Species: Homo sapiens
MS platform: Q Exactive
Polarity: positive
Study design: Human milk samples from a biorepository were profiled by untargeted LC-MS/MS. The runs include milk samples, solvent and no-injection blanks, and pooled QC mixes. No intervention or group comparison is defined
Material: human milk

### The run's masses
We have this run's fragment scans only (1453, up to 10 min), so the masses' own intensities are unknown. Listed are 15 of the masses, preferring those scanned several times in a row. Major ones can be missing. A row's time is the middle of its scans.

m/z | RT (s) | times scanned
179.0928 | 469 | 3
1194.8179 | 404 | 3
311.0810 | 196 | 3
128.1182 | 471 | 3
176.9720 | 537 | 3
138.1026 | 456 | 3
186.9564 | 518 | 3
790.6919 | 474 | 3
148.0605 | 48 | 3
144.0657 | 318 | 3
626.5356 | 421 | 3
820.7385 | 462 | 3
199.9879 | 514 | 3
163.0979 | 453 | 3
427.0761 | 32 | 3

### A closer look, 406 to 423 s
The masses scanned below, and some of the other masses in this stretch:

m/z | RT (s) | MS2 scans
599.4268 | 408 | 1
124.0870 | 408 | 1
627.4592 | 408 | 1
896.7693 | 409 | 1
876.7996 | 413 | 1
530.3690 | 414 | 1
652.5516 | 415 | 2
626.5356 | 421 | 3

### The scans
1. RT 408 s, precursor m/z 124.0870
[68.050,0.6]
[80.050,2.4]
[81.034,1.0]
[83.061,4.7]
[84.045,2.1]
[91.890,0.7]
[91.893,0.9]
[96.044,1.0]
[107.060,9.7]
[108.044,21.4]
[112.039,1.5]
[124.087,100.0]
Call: Likely formula C6H9N3 ([M+H]+, ion C6H10N3+).

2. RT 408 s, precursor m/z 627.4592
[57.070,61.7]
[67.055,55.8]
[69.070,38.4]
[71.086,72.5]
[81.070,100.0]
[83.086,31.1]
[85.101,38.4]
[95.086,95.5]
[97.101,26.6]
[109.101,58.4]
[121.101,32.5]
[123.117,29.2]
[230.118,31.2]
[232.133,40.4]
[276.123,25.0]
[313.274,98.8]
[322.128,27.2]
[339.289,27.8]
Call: Tentative composition C34H63N2O8+. This spectrum alone may not be enough to confirm it. Estimated probability 0.57.
Peak assignments: 57.070 C4H9+ | 67.055 C5H7+ | 69.070 C5H9+ | 71.086 C5H11+ | 81.070 C6H9+ | 83.086 C6H11+ | 85.101 C6H13+ | 95.086 C7H11+ | 97.101 C7H13+ | 109.101 C8H13+ | 121.101 C9H13+ | 123.117 C9H15+ | 230.118 C14H16NO2+ | 232.133 C14H18NO2+ | 276.123 C15H18NO4+ | 313.274 C19H37O3+ | 339.289 C21H39O3+

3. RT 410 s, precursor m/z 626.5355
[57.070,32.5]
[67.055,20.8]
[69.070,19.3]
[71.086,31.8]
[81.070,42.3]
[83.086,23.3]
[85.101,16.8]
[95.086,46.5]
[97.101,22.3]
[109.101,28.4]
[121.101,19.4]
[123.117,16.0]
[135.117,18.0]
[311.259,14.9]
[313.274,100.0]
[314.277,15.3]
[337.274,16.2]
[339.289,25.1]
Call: Likely formula C37H68O6 ([M+NH4]+, ion C37H72NO6+). Estimated probability 0.99.
Peak assignments: 57.070 C4H9+ | 67.055 C5H7+ | 69.070 C5H9+ | 71.086 C5H11+ | 81.070 C6H9+ | 83.086 C6H11+ | 85.101 C6H13+ | 95.086 C7H11+ | 97.101 C7H13+ | 109.101 C8H13+ | 121.101 C9H13+ | 123.117 C9H15+ | 135.117 C10H15+ | 311.259 C19H35O3+ | 313.274 C19H37O3+ | 337.274 C21H37O3+ | 339.289 C21H39O3+

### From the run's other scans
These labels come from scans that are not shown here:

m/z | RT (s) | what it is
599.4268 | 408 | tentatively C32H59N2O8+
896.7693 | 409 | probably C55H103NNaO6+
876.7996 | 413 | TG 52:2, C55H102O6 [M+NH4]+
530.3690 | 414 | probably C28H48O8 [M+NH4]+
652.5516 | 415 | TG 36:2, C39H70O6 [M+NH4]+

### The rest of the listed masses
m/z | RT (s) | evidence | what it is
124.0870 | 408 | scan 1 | probably C6H9N3 [M+H]+
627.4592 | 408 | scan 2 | tentatively C34H63N2O8+
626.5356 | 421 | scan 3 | probably C37H68O6 [M+NH4]+